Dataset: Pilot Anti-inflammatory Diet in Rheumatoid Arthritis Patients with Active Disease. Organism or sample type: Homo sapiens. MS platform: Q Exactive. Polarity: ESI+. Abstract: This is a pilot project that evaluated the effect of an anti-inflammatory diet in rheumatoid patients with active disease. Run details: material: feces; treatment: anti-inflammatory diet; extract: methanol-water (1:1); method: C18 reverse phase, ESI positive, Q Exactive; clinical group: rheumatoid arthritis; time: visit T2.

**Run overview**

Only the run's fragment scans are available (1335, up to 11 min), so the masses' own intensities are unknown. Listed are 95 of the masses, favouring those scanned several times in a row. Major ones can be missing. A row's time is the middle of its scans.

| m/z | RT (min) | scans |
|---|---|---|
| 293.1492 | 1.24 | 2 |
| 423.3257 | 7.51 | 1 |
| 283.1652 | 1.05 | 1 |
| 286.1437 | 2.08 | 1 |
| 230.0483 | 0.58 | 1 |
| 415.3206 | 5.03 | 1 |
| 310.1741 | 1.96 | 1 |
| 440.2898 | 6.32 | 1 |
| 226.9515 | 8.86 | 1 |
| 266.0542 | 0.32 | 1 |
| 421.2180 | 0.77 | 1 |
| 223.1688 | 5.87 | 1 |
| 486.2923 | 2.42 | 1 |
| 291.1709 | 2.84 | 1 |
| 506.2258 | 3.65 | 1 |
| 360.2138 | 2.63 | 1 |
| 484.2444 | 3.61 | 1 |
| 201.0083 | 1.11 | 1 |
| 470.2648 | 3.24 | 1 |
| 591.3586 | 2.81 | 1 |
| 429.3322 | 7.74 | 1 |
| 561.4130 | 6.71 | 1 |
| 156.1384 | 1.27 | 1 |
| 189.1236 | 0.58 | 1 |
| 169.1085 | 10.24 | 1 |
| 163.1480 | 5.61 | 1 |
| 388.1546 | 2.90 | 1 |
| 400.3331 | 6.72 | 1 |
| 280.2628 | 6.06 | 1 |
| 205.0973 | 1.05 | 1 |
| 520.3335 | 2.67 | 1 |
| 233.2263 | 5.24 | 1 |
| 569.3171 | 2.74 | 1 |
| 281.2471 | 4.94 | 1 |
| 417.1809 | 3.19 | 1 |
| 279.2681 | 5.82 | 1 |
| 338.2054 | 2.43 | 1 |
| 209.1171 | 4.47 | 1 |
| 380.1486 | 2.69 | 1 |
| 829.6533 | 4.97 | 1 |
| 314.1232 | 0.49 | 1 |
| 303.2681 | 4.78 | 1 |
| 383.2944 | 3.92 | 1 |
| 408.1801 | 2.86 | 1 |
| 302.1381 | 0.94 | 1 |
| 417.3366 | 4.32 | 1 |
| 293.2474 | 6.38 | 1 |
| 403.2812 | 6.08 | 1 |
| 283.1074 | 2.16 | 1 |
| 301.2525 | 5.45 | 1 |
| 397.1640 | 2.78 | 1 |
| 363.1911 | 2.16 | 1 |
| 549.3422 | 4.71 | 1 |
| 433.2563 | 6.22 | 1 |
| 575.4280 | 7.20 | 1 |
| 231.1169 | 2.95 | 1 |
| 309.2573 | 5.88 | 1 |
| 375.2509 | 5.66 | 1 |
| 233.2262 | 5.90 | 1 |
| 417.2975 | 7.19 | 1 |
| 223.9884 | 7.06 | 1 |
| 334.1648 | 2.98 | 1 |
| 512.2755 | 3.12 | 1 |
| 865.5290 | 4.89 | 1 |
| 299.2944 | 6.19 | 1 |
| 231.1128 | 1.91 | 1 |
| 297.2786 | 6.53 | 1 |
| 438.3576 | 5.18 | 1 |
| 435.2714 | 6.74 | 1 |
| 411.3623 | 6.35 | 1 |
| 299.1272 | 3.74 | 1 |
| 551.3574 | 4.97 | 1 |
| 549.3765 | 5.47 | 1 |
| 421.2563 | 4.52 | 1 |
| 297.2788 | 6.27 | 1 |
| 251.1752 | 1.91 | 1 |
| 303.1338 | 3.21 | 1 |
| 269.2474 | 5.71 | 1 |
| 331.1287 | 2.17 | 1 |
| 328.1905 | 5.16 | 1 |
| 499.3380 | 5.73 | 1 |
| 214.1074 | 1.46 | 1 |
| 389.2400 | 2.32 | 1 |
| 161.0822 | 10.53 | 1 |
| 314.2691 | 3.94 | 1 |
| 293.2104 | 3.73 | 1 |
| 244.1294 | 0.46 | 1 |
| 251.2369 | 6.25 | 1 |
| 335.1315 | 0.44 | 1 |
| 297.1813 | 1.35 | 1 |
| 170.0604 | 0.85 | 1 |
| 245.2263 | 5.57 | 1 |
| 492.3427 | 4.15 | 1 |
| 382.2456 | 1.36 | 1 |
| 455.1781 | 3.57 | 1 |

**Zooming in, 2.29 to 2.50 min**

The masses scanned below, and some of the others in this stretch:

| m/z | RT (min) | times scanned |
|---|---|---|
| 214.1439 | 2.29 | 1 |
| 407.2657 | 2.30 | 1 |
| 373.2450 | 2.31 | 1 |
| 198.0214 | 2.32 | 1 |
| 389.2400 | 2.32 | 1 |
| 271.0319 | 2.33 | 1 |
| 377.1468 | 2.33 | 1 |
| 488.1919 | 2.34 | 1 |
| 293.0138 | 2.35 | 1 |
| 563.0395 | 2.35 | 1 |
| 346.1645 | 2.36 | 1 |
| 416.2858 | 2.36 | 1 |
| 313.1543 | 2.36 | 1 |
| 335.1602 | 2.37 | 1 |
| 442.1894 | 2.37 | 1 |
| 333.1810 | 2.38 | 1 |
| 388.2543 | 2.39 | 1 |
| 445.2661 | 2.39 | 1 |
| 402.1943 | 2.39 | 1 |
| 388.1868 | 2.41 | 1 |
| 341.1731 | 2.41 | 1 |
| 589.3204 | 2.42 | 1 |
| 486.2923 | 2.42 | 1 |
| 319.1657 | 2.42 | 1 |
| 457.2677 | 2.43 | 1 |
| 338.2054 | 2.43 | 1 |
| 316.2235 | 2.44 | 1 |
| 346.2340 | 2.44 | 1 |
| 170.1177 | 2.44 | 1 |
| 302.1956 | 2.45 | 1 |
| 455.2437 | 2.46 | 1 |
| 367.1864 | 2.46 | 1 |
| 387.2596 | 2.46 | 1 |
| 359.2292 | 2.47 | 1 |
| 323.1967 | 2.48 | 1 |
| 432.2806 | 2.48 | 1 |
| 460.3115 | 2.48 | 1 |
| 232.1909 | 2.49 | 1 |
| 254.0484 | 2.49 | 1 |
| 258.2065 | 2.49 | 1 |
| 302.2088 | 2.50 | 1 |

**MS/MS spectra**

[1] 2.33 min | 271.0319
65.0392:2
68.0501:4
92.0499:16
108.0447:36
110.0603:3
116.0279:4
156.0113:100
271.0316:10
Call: Level 2: sulfamethizole | C9H10N4O2S2 | [M+H]+ | Cc1nnc(NS(=O)(=O)c2ccc(N)cc2)s1. Belongs to Benzenoids > Benzene and substituted derivatives.
Peak formulas, by exact mass:
  m/z 65.0392 C5H5+
  m/z 68.0501 C4H6N+
  m/z 92.0499 C6H6N+ (loss of C3H5N3O2S2)
  m/z 108.0447 C6H6NO+ (loss of C3H5N3OS2)
  m/z 110.0603 C6H8NO+ (loss of C3H3N3OS2)
  m/z 116.0279 C3H6N3S+ (loss of C6H5NO2S)
  m/z 156.0113 C6H6NO2S+ (loss of C3H5N3S)
  m/z 271.0316 C9H11N4O2S2+ precursor

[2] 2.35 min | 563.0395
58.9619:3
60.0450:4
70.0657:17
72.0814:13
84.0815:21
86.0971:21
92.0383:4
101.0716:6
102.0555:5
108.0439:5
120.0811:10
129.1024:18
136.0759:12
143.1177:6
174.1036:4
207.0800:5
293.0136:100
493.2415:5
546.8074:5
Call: Appears at about the same time as scan 1, and together they fit one molecule, C9H10N4O2S2, as [M+H]+ there and [2M+Na]+ here. From this scan alone: Precursor ion composition C21H15BrF3N8O3+; no structure assigned.
Peak formulas, by exact mass:
  m/z 70.0657 C4H8N+
  m/z 72.0814 C4H10N+
  m/z 84.0815 C5H10N+
  m/z 101.0716 C4H9N2O+
  m/z 102.0555 C4H8NO2+
  m/z 108.0439 C6H6NO+
  m/z 120.0811 C8H10N+
  m/z 136.0759 C8H10NO+

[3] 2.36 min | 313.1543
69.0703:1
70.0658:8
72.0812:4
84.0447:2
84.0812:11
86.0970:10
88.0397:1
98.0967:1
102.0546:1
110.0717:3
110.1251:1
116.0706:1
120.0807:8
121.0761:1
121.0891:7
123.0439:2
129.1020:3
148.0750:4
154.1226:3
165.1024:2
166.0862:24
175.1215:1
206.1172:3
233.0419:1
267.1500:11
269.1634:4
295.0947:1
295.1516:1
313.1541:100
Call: Ion C18H21N2O3+, likely [M+H]+ of C18H20N2O3; structure open. Class: Carboxylic acids and derivatives.
Peak formulas, by exact mass:
  m/z 69.0703 C5H9+
  m/z 70.0658 C4H8N+
  m/z 72.0812 C4H10N+
  m/z 84.0447 C4H6NO+
  m/z 84.0812 C5H10N+
  m/z 86.0970 C5H12N+
  m/z 88.0397 C3H6NO2+
  m/z 98.0967 C6H12N+
  m/z 102.0546 C4H8NO2+
  m/z 116.0706 C5H10NO2+ (loss of C13H11NO)
  m/z 120.0807 C8H10N+ (loss of C10H11NO3)
  m/z 121.0761 C7H9N2+ (loss of C11H12O3)
  m/z 121.0891 C8H11N+•
  m/z 123.0439 C7H7O2+ (loss of C11H14N2O)
  m/z 129.1020 C6H13N2O+ (loss of C12H8O2)
  m/z 154.1226 C9H16NO+ (loss of C9H5NO2)
  m/z 165.1024 C9H13N2O+ (loss of C9H8O2)
  m/z 166.0862 C9H12NO2+ (loss of C9H9NO)
  m/z 206.1172 C12H16NO2+ (loss of C6H5NO)
  m/z 267.1500 C17H19N2O+ (loss of CH2O2)
  m/z 313.1541 C18H21N2O3+ precursor
Chance of each structure for C18H20N2O3 [M+H]+:
  Phe-Phe, NC(Cc1ccccc1)C(=O)NC(Cc1ccccc1)C(=O)O, p=0.23
  something else, p=0.77

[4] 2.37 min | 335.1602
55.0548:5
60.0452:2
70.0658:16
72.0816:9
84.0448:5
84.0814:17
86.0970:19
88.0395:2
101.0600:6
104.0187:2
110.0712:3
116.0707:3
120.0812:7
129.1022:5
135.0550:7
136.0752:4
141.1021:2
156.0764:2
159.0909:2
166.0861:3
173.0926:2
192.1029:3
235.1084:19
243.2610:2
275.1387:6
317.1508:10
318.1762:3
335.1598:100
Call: Ion formula probably C17H23N2O5+. This ion alone may not settle the call.
Peak formulas, by exact mass:
  m/z 55.0548 C4H7+
  m/z 60.0452 C2H6NO+
  m/z 70.0658 C4H8N+
  m/z 72.0816 C4H10N+
  m/z 84.0448 C4H6NO+
  m/z 84.0814 C5H10N+
  m/z 86.0970 C5H12N+
  m/z 88.0395 C3H6NO2+
  m/z 101.0600 C5H9O2+
  m/z 116.0707 C5H10NO2+
  m/z 120.0812 C8H10N+
  m/z 129.1022 C6H13N2O+
  m/z 135.0550 C7H7N2O+
  m/z 136.0752 C8H10NO+ (loss of C9H13NO4)
  m/z 141.1021 C7H13N2O+ (loss of C10H10O4)
  m/z 166.0861 C9H12NO2+ (loss of C8H11NO3)
  m/z 173.0926 C7H13N2O3+ (loss of C10H10O2)
  m/z 192.1029 C11H14NO2+ (loss of C6H9NO3)
  m/z 235.1084 C12H15N2O3+ (loss of C5H8O2)
  m/z 275.1387 C15H19N2O3+ (loss of C2H4O2)
  m/z 317.1508 C17H21N2O4+ (loss of H2O)
  m/z 335.1598 C17H23N2O5+ precursor

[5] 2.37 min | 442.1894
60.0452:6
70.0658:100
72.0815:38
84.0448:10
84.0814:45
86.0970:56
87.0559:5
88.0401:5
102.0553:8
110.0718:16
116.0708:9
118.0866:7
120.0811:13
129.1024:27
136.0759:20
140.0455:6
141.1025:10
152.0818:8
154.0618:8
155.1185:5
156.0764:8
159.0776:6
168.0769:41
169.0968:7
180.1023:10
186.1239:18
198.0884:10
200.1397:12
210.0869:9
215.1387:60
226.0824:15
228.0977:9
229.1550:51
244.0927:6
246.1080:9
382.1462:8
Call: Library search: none. Formula: undetermined. Low-mass fragments fit 168.0769 C7H10N3O2+, 156.0764 C6H10N3O2+, 155.1185 C8H15N2O+, 152.0818 C7H10N3O+, 141.1025 C7H13N2O+, 140.0455 C5H6N3O2+, 136.0759 C8H10NO+, 129.1024 C6H13N2O+, 120.0811 C8H10N+, 118.0866 C5H12NO2+, 116.0708 C5H10NO2+, 110.0718 C5H8N3+, 102.0553 C4H8NO2+, 88.0401 C3H6NO2+, 86.0970 C5H12N+, 84.0814 C5H10N+, 84.0448 C4H6NO+, 72.0815 C4H10N+, 70.0658 C4H8N+.

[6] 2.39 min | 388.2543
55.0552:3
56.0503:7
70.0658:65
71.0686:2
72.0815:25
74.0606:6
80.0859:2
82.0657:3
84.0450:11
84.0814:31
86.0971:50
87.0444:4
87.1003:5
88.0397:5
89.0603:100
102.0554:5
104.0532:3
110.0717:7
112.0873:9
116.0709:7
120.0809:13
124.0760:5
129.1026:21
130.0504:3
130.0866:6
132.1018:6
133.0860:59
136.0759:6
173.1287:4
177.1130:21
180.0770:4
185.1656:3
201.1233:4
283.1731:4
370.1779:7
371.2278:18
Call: Composition C16H38NO9+; not identified further. Class: Organooxygen compounds.
Peak formulas, by exact mass:
  m/z 87.0444 C4H7O2+
  m/z 89.0603 C4H9O2+
  m/z 133.0860 C6H13O3+
  m/z 177.1130 C8H17O4+
  m/z 371.2278 C16H35O9+ (loss of NH3)

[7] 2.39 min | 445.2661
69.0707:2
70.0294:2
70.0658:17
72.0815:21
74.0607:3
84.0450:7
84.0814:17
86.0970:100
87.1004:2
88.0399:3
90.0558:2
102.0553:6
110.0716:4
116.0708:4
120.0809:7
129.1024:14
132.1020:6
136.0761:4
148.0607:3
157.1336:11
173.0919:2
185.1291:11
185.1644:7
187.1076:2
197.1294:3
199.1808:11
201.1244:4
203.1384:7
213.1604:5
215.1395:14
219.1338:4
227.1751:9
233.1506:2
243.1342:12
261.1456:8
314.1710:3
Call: Ion C20H37N4O7+, likely [M+H]+ of C20H36N4O7; structure open.
Peak formulas, by exact mass:
  m/z 70.0658 C4H8N+
  m/z 72.0815 C4H10N+
  m/z 84.0450 C4H6NO+
  m/z 84.0814 C5H10N+
  m/z 86.0970 C5H12N+
  m/z 102.0553 C4H8NO2+
  m/z 110.0716 C5H8N3+
  m/z 116.0708 C5H10NO2+
  m/z 120.0809 C8H10N+
  m/z 129.1024 C6H13N2O+
  m/z 132.1020 C6H14NO2+
  m/z 136.0761 C8H10NO+
  m/z 157.1336 C8H17N2O+
  m/z 185.1291 C9H17N2O2+
  m/z 185.1644 C10H21N2O+
  m/z 199.1808 C11H23N2O+
  m/z 201.1244 C9H17N2O3+
  m/z 213.1604 C11H21N2O2+
  m/z 215.1395 C10H19N2O3+
  m/z 219.1338 C9H19N2O4+
  m/z 227.1751 C12H23N2O2+
  m/z 243.1342 C11H19N2O4+
  m/z 261.1456 C11H21N2O5+ (loss of C9H16N2O2)
Chance of each structure for C20H36N4O7 [M+H]+:
  CCC(C)C(NC(=O)C(C)NC(=O)C(CCC(=O)O)NC(=O)C(N)CC(C)C)C(=O)O (in silico), p=0.10
  something else, p=0.90

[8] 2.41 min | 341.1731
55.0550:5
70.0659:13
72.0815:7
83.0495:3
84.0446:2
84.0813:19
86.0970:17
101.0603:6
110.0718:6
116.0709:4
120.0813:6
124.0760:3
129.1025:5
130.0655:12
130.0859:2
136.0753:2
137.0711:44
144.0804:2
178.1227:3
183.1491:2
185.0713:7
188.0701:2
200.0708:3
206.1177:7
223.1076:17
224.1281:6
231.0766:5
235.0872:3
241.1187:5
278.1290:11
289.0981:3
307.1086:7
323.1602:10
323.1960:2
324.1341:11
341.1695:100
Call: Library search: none. Formula candidates: C17H21N6O2+, score 0.18. Low-mass fragments fit 137.0711 C7H9N2O+, 130.0655 C9H8N+, 129.1025 C6H13N2O+, 124.0760 C7H10NO+, 120.0813 C8H10N+, 116.0709 C5H10NO2+, 110.0718 C5H8N3+, 101.0603 C5H9O2+, 86.0970 C5H12N+, 84.0813 C5H10N+, 84.0446 C4H6NO+, 83.0495 C5H7O+, 72.0815 C4H10N+, 70.0659 C4H8N+, 55.0550 C4H7+.

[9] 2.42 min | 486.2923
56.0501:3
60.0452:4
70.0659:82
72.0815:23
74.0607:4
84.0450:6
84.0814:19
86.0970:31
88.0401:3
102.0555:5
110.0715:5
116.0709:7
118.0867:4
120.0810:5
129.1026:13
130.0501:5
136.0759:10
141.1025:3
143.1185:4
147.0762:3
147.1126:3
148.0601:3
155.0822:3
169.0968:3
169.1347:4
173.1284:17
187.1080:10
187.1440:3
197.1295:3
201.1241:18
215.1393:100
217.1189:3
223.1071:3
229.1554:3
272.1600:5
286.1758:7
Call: Ion C22H40N5O7+, likely [M+H]+ of C22H39N5O7; structure open.
Peak formulas, by exact mass:
  m/z 70.0659 C4H8N+
  m/z 72.0815 C4H10N+
  m/z 74.0607 C3H8NO+
  m/z 84.0450 C4H6NO+
  m/z 84.0814 C5H10N+
  m/z 86.0970 C5H12N+
  m/z 102.0555 C4H8NO2+
  m/z 110.0715 C5H8N3+
  m/z 116.0709 C5H10NO2+
  m/z 120.0810 C8H10N+
  m/z 129.1026 C6H13N2O+
  m/z 130.0501 C5H8NO3+
  m/z 136.0759 C8H10NO+
  m/z 173.1284 C8H17N2O2+
  m/z 187.1080 C8H15N2O3+
  m/z 201.1241 C9H17N2O3+
  m/z 215.1393 C10H19N2O3+
  m/z 272.1600 C12H22N3O4+
  m/z 286.1758 C13H24N3O4+

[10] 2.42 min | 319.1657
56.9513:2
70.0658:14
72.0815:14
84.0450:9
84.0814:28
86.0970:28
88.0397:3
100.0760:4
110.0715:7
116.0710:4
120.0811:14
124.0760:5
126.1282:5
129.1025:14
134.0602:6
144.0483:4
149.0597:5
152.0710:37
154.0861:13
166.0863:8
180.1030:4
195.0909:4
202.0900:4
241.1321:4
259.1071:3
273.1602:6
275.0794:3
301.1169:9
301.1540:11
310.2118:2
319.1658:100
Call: Ion formula probably C17H23N2O4+.
Peak formulas, by exact mass:
  m/z 70.0658 C4H8N+
  m/z 72.0815 C4H10N+
  m/z 84.0450 C4H6NO+
  m/z 84.0814 C5H10N+
  m/z 86.0970 C5H12N+
  m/z 88.0397 C3H6NO2+
  m/z 100.0760 C5H10NO+
  m/z 116.0710 C5H10NO2+
  m/z 120.0811 C8H10N+ (loss of C9H13NO4)
  m/z 124.0760 C7H10NO+ (loss of C10H13NO3)
  m/z 126.1282 C8H16N+ (loss of C9H7NO4)
  m/z 129.1025 C6H13N2O+ (loss of C11H10O3)
  m/z 134.0602 C8H8NO+ (loss of C9H15NO3)
  m/z 149.0597 C9H9O2+ (loss of C8H14N2O2)
  m/z 152.0710 C8H10NO2+ (loss of C9H13NO2)
  m/z 154.0861 C8H12NO2+ (loss of C9H11NO2)
  m/z 166.0863 C9H12NO2+ (loss of C8H11NO2)
  m/z 180.1030 C10H14NO2+ (loss of C7H9NO2)
  m/z 273.1602 C16H21N2O2+ (loss of CH2O2)
  m/z 319.1658 C17H23N2O4+ precursor

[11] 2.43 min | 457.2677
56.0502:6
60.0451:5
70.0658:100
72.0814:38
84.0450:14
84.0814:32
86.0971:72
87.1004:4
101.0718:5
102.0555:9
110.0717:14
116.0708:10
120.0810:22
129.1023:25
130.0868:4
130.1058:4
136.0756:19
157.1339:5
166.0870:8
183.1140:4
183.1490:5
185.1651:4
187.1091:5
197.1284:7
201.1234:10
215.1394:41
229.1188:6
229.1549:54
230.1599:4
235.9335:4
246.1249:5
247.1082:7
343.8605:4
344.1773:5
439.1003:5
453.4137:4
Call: Ion C21H37N4O7+, likely [M+H]+ of C21H36N4O7; structure open.
Peak formulas, by exact mass:
  m/z 56.0502 C3H6N+
  m/z 60.0451 C2H6NO+
  m/z 70.0658 C4H8N+
  m/z 72.0814 C4H10N+
  m/z 84.0450 C4H6NO+
  m/z 84.0814 C5H10N+
  m/z 86.0971 C5H12N+
  m/z 101.0718 C4H9N2O+
  m/z 102.0555 C4H8NO2+
  m/z 110.0717 C5H8N3+
  m/z 116.0708 C5H10NO2+
  m/z 120.0810 C8H10N+
  m/z 129.1023 C6H13N2O+
  m/z 130.0868 C6H12NO2+
  m/z 136.0756 C8H10NO+
  m/z 157.1339 C8H17N2O+
  m/z 166.0870 C9H12NO2+
  m/z 183.1140 C9H15N2O2+
  m/z 183.1490 C10H19N2O+
  m/z 185.1651 C10H21N2O+
  m/z 197.1284 C10H17N2O2+
  m/z 201.1234 C9H17N2O3+
  m/z 215.1394 C10H19N2O3+
  m/z 229.1188 C10H17N2O4+
  m/z 229.1549 C11H21N2O3+
  m/z 246.1249 C13H16N3O2+
  m/z 247.1082 C13H15N2O3+

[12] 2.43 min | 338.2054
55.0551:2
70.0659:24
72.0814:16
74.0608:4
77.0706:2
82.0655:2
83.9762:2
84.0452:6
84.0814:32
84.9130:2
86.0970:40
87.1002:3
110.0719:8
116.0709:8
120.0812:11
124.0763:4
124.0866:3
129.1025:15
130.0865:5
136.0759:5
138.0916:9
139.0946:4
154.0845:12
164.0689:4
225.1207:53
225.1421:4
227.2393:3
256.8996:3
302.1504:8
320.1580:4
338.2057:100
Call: Ion C15H29N3NaO4+, likely [M+Na]+ of C15H29N3O4; structure open.
Peak formulas, by exact mass:
  m/z 55.0551 C4H7+
  m/z 70.0659 C4H8N+
  m/z 72.0814 C4H10N+
  m/z 74.0608 C3H8NO+
  m/z 77.0706 C2H9N2O+
  m/z 82.0655 C5H8N+
  m/z 84.0452 C4H6NO+
  m/z 84.0814 C5H10N+
  m/z 86.0970 C5H12N+
  m/z 110.0719 C5H8N3+
  m/z 116.0709 C5H10NO2+
  m/z 120.0812 C8H10N+
  m/z 124.0763 C7H10NO+
  m/z 124.0866 C6H10N3+
  m/z 129.1025 C6H13N2O+
  m/z 130.0865 C6H12NO2+
  m/z 136.0759 C8H10NO+
  m/z 138.0916 C8H12NO+
  m/z 154.0845 C6H13NNaO2+ (loss of C9H16N2O2)
  m/z 164.0689 C7H11NNaO2+ (loss of C8H18N2O2)
  m/z 225.1207 C9H18N2NaO3+ (loss of C6H11NO)
  m/z 338.2057 C15H29N3NaO4+ precursor

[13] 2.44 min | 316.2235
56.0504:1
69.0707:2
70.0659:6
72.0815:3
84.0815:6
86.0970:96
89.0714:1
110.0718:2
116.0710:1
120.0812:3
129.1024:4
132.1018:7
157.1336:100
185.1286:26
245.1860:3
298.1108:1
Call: Appears at about the same time as scan 12, and together they fit one molecule, C15H29N3O4, as [M+Na]+ there and [M+H]+ here. So this ion is probably C15H30N3O4+.
Peak formulas, by exact mass:
  m/z 70.0659 C4H8N+
  m/z 84.0815 C5H10N+
  m/z 86.0970 C5H12N+
  m/z 132.1018 C6H14NO2+ (loss of C9H16N2O2)
  m/z 157.1336 C8H17N2O+ (loss of C7H13NO3)
  m/z 185.1286 C9H17N2O2+ (loss of C6H13NO2)
Chance of each structure for C15H29N3O4 [M+H]+:
  Ala-Ile-Ile, CCC(C)C(NC(=O)C(NC(=O)C(C)N)C(C)CC)C(=O)O, p=0.08
  Ala-Ile-Leu, CCC(C)C(NC(=O)C(C)N)C(=O)NC(CC(C)C)C(=O)O, p=0.06
  Ala-Leu-Ile, CCC(C)C(NC(=O)C(CC(C)C)NC(=O)C(C)N)C(=O)O, p=0.05
  Ala-Leu-Leu, CC(C)CC(NC(=O)C(CC(C)C)NC(=O)C(C)N)C(=O)O, p=0.03
  something else, p=0.78

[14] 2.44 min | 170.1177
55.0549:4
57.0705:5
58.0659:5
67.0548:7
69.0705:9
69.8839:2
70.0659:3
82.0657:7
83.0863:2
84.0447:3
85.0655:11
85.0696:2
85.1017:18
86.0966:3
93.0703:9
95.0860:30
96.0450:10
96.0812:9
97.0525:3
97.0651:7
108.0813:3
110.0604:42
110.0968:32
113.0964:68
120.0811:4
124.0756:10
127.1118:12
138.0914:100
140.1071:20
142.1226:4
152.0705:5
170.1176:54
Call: Composition C9H16NO2+; not identified further.
Peak formulas, by exact mass:
  m/z 57.0705 C4H9+ (loss of C5H7NO2)
  m/z 58.0659 C3H8N+ (loss of C6H8O2)
  m/z 67.0548 C5H7+ (loss of C4H9NO2)
  m/z 69.0705 C5H9+ (loss of C4H7NO2)
  m/z 82.0657 C5H8N+ (loss of C4H8O2)
  m/z 85.0655 C5H9O+ (loss of C4H7NO)
  m/z 85.1017 C6H13+ (loss of C3H3NO2)
  m/z 93.0703 C7H9+ (loss of C2H7NO2)
  m/z 95.0860 C7H11+ (loss of C2H5NO2)
  m/z 96.0450 C5H6NO+ (loss of C4H10O)
  m/z 96.0812 C6H10N+ (loss of C3H6O2)
  m/z 97.0651 C6H9O+ (loss of C3H7NO)
  m/z 110.0604 C6H8NO+ (loss of C3H8O)
  m/z 110.0968 C7H12N+ (loss of C2H4O2)
  m/z 113.0964 C7H13O+ (loss of C2H3NO)
  m/z 120.0811 C8H10N+
  m/z 124.0756 C7H10NO+ (loss of C2H6O)
  m/z 127.1118 C8H15O+ (loss of HNCO)
  m/z 138.0914 C8H12NO+ (loss of CH4O)
  m/z 140.1071 C8H14NO+ (loss of CH2O)
  m/z 142.1226 C8H16NO+ (loss of CO)
  m/z 170.1176 C9H16NO2+ precursor

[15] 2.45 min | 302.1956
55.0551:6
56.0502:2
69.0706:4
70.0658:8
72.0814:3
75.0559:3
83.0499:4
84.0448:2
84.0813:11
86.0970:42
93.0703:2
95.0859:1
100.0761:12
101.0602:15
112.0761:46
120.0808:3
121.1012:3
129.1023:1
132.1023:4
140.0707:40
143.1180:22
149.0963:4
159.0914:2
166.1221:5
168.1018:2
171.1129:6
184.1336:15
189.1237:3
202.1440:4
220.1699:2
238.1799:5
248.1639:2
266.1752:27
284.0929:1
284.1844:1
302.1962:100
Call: Ion C15H28NO5+, likely [M+H]+ of C15H27NO5; structure open. A better scan would help confirm this.
Peak formulas, by exact mass:
  m/z 55.0551 C4H7+
  m/z 56.0502 C3H6N+
  m/z 69.0706 C5H9+
  m/z 70.0658 C4H8N+
  m/z 72.0814 C4H10N+
  m/z 83.0499 C5H7O+
  m/z 84.0813 C5H10N+
  m/z 86.0970 C5H12N+
  m/z 100.0761 C5H10NO+
  m/z 101.0602 C5H9O2+
  m/z 112.0761 C6H10NO+ (loss of C9H18O4)
  m/z 120.0808 C8H10N+
  m/z 121.1012 C9H13+ (loss of C6H15NO5)
  m/z 132.1023 C6H14NO2+ (loss of C9H14O3)
  m/z 140.0707 C7H10NO2+ (loss of C8H18O3)
  m/z 149.0963 C10H13O+
  m/z 166.1221 C10H16NO+ (loss of C5H12O4)
  m/z 184.1336 C10H18NO2+ (loss of C5H10O3)
  m/z 202.1440 C10H20NO3+ (loss of C5H8O2)
  m/z 220.1699 C14H22NO+
  m/z 238.1799 C14H24NO2+ (loss of CH2O2 + H2O)
  m/z 266.1752 C15H24NO3+ (loss of 2 H2O)
  m/z 302.1962 C15H28NO5+ precursor

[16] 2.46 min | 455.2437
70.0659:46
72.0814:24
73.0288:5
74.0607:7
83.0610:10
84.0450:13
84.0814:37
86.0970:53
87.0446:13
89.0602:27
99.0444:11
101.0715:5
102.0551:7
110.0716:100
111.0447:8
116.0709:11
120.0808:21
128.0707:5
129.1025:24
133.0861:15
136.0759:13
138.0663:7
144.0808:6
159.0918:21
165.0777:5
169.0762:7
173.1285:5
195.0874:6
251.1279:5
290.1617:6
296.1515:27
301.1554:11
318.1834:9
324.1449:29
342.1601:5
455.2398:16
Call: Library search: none. Formula: undetermined. Low-mass fragments fit 159.0918 C10H11N2+, 144.0808 C10H10N+, 138.0663 C6H8N3O+, 136.0759 C8H10NO+, 133.0861 C6H13O3+, 129.1025 C6H13N2O+, 120.0808 C8H10N+, 116.0709 C5H10NO2+, 111.0447 C6H7O2+, 110.0716 C5H8N3+, 102.0551 C4H8NO2+, 99.0444 C5H7O2+, 89.0602 C4H9O2+, 87.0446 C4H7O2+, 86.0970 C5H12N+, 84.0814 C5H10N+, 84.0450 C4H6NO+, 83.0610 C4H7N2+, 74.0607 C3H8NO+, 72.0814 C4H10N+, 70.0659 C4H8N+.

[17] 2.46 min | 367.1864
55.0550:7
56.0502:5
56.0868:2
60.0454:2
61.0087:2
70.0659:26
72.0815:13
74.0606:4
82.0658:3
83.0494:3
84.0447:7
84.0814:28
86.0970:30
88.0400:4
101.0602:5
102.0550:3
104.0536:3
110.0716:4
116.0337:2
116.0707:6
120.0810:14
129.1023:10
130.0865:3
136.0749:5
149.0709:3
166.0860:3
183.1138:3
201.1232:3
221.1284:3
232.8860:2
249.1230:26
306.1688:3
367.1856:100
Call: Ion formula probably C18H27N2O6+. This ion alone may not settle the call.
Peak formulas, by exact mass:
  m/z 55.0550 C4H7+
  m/z 56.0502 C3H6N+
  m/z 60.0454 C2H6NO+
  m/z 70.0659 C4H8N+
  m/z 72.0815 C4H10N+
  m/z 74.0606 C3H8NO+
  m/z 82.0658 C5H8N+
  m/z 83.0494 C5H7O+
  m/z 84.0447 C4H6NO+
  m/z 84.0814 C5H10N+
  m/z 86.0970 C5H12N+
  m/z 88.0400 C3H6NO2+
  m/z 101.0602 C5H9O2+
  m/z 102.0550 C4H8NO2+
  m/z 116.0337 C4H6NO3+
  m/z 116.0707 C5H10NO2+
  m/z 120.0810 C8H10N+
  m/z 129.1023 C6H13N2O+
  m/z 130.0865 C6H12NO2+
  m/z 149.0709 C8H9N2O+
  m/z 166.0860 C9H12NO2+
  m/z 183.1138 C9H15N2O2+ (loss of C9H12O4)
  m/z 201.1232 C9H17N2O3+ (loss of C9H10O3)
  m/z 221.1284 C12H17N2O2+ (loss of C6H10O4)
  m/z 249.1230 C13H17N2O3+ (loss of C5H10O3)
  m/z 367.1856 C18H27N2O6+ precursor

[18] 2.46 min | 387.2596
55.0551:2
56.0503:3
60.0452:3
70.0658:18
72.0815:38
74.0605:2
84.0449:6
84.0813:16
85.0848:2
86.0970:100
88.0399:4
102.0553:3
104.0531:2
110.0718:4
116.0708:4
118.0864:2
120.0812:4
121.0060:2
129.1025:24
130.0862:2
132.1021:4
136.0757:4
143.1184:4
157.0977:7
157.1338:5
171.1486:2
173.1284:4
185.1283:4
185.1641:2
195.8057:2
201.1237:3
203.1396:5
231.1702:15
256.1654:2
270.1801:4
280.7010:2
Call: Ion C18H35N4O5+, likely [M+H]+ of C18H34N4O5; structure open. Class: Polypeptides.
Peak formulas, by exact mass:
  m/z 70.0658 C4H8N+
  m/z 72.0815 C4H10N+
  m/z 84.0449 C4H6NO+
  m/z 84.0813 C5H10N+
  m/z 86.0970 C5H12N+
  m/z 110.0718 C5H8N3+
  m/z 116.0708 C5H10NO2+
  m/z 120.0812 C8H10N+
  m/z 129.1025 C6H13N2O+
  m/z 132.1021 C6H14NO2+
  m/z 143.1184 C7H15N2O+
  m/z 157.0977 C7H13N2O2+
  m/z 157.1338 C8H17N2O+
  m/z 173.1284 C8H17N2O2+
  m/z 185.1283 C9H17N2O2+
  m/z 203.1396 C9H19N2O3+ (loss of C9H16N2O2)
  m/z 231.1702 C11H23N2O3+ (loss of C7H12N2O2)

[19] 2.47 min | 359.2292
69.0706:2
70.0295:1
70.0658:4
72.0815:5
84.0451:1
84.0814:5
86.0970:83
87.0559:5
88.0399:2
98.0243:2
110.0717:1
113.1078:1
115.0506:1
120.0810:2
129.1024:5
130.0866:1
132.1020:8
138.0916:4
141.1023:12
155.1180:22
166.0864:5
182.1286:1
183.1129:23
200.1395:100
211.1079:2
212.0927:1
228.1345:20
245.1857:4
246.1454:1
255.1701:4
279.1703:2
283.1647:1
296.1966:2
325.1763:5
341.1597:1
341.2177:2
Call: Tentatively Asn-Leu-Ile, CCC(C)C(NC(=O)C(CC(C)C)NC(=O)C(N)CC(N)=O)C(=O)O or a related isomer (C16H30N4O5, [M+H]+). Class: Polypeptides.
Peak formulas, by exact mass:
  m/z 70.0658 C4H8N+
  m/z 72.0815 C4H10N+
  m/z 84.0814 C5H10N+
  m/z 86.0970 C5H12N+
  m/z 87.0559 C3H7N2O+
  m/z 129.1024 C6H13N2O+
  m/z 132.1020 C6H14NO2+
  m/z 141.1023 C7H13N2O+
  m/z 155.1180 C8H15N2O+
  m/z 166.0864 C9H12NO2+ (loss of C7H19N3O3)
  m/z 183.1129 C9H15N2O2+ (loss of C7H16N2O3)
  m/z 200.1395 C9H18N3O2+ (loss of C7H13NO3)
  m/z 228.1345 C10H18N3O3+ (loss of C6H13NO2)

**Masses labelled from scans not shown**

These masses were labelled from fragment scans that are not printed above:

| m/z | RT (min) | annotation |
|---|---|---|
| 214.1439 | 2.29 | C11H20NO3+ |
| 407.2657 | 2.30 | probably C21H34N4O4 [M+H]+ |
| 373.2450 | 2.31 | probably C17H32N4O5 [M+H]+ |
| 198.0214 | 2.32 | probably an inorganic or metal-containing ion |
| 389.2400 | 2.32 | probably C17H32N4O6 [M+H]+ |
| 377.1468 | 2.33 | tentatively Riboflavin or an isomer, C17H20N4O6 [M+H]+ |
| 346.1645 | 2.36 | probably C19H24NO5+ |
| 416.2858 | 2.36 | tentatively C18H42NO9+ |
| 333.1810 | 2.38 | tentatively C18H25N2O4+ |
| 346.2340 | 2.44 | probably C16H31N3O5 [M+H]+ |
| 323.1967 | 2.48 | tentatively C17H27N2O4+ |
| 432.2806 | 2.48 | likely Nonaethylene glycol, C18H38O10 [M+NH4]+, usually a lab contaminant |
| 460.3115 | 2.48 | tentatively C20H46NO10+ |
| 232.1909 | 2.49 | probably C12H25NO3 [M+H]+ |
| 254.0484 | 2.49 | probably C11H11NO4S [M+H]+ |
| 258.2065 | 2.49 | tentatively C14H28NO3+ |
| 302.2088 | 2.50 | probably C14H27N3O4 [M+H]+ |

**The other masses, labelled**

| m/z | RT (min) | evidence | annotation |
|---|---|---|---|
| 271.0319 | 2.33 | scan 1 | putatively sulfamethizole, C9H10N4O2S2 [M+H]+, often an added standard |
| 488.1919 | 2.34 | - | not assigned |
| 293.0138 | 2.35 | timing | probably [M+Na]+ of the molecule that gives 271.0319 (putatively sulfamethizole), often an added standard |
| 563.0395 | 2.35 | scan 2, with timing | C21H15BrF3N8O3+, though it may just be [2M+Na]+ of the molecule that gives 271.0319 (putatively sulfamethizole), often an added standard |
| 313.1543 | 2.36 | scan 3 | probably C18H20N2O3 [M+H]+ |
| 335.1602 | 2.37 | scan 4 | tentatively C17H23N2O5+ |
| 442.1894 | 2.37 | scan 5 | not assigned |
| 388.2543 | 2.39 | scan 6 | C16H38NO9+ |
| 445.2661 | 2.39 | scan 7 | probably C20H36N4O7 [M+H]+ |
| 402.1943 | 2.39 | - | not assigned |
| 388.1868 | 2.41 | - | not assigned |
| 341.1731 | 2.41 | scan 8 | not assigned |
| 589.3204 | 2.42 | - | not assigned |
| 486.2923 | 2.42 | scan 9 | probably C22H39N5O7 [M+H]+ |
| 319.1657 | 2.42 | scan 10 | tentatively C17H23N2O4+ |
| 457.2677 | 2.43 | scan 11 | probably C21H36N4O7 [M+H]+ |
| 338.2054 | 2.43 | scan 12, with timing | probably [M+Na]+ of the molecule that gives 316.2235 (C15H29N3O4) |
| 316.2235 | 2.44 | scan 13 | probably C15H29N3O4 [M+H]+ |
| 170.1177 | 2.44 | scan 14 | C9H16NO2+ |
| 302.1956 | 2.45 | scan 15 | probably C15H27NO5 [M+H]+ |
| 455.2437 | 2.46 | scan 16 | not assigned |
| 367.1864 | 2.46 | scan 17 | tentatively C18H27N2O6+ |
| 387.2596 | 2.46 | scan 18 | probably C18H34N4O5 [M+H]+ |
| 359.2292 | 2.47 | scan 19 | tentatively Asn-Leu-Ile or an isomer, C16H30N4O5 [M+H]+ |

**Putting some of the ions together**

- At 2.33 min, 2 masses probably come from one molecule, putatively sulfamethizole (C9H10N4O2S2), often an added standard: 271.0319 [M+H]+ and 293.0138 [M+Na]+.
- At 2.44 min, 2 masses probably come from one molecule, C15H29N3O4: 316.2235 [M+H]+ and 338.2054 [M+Na]+.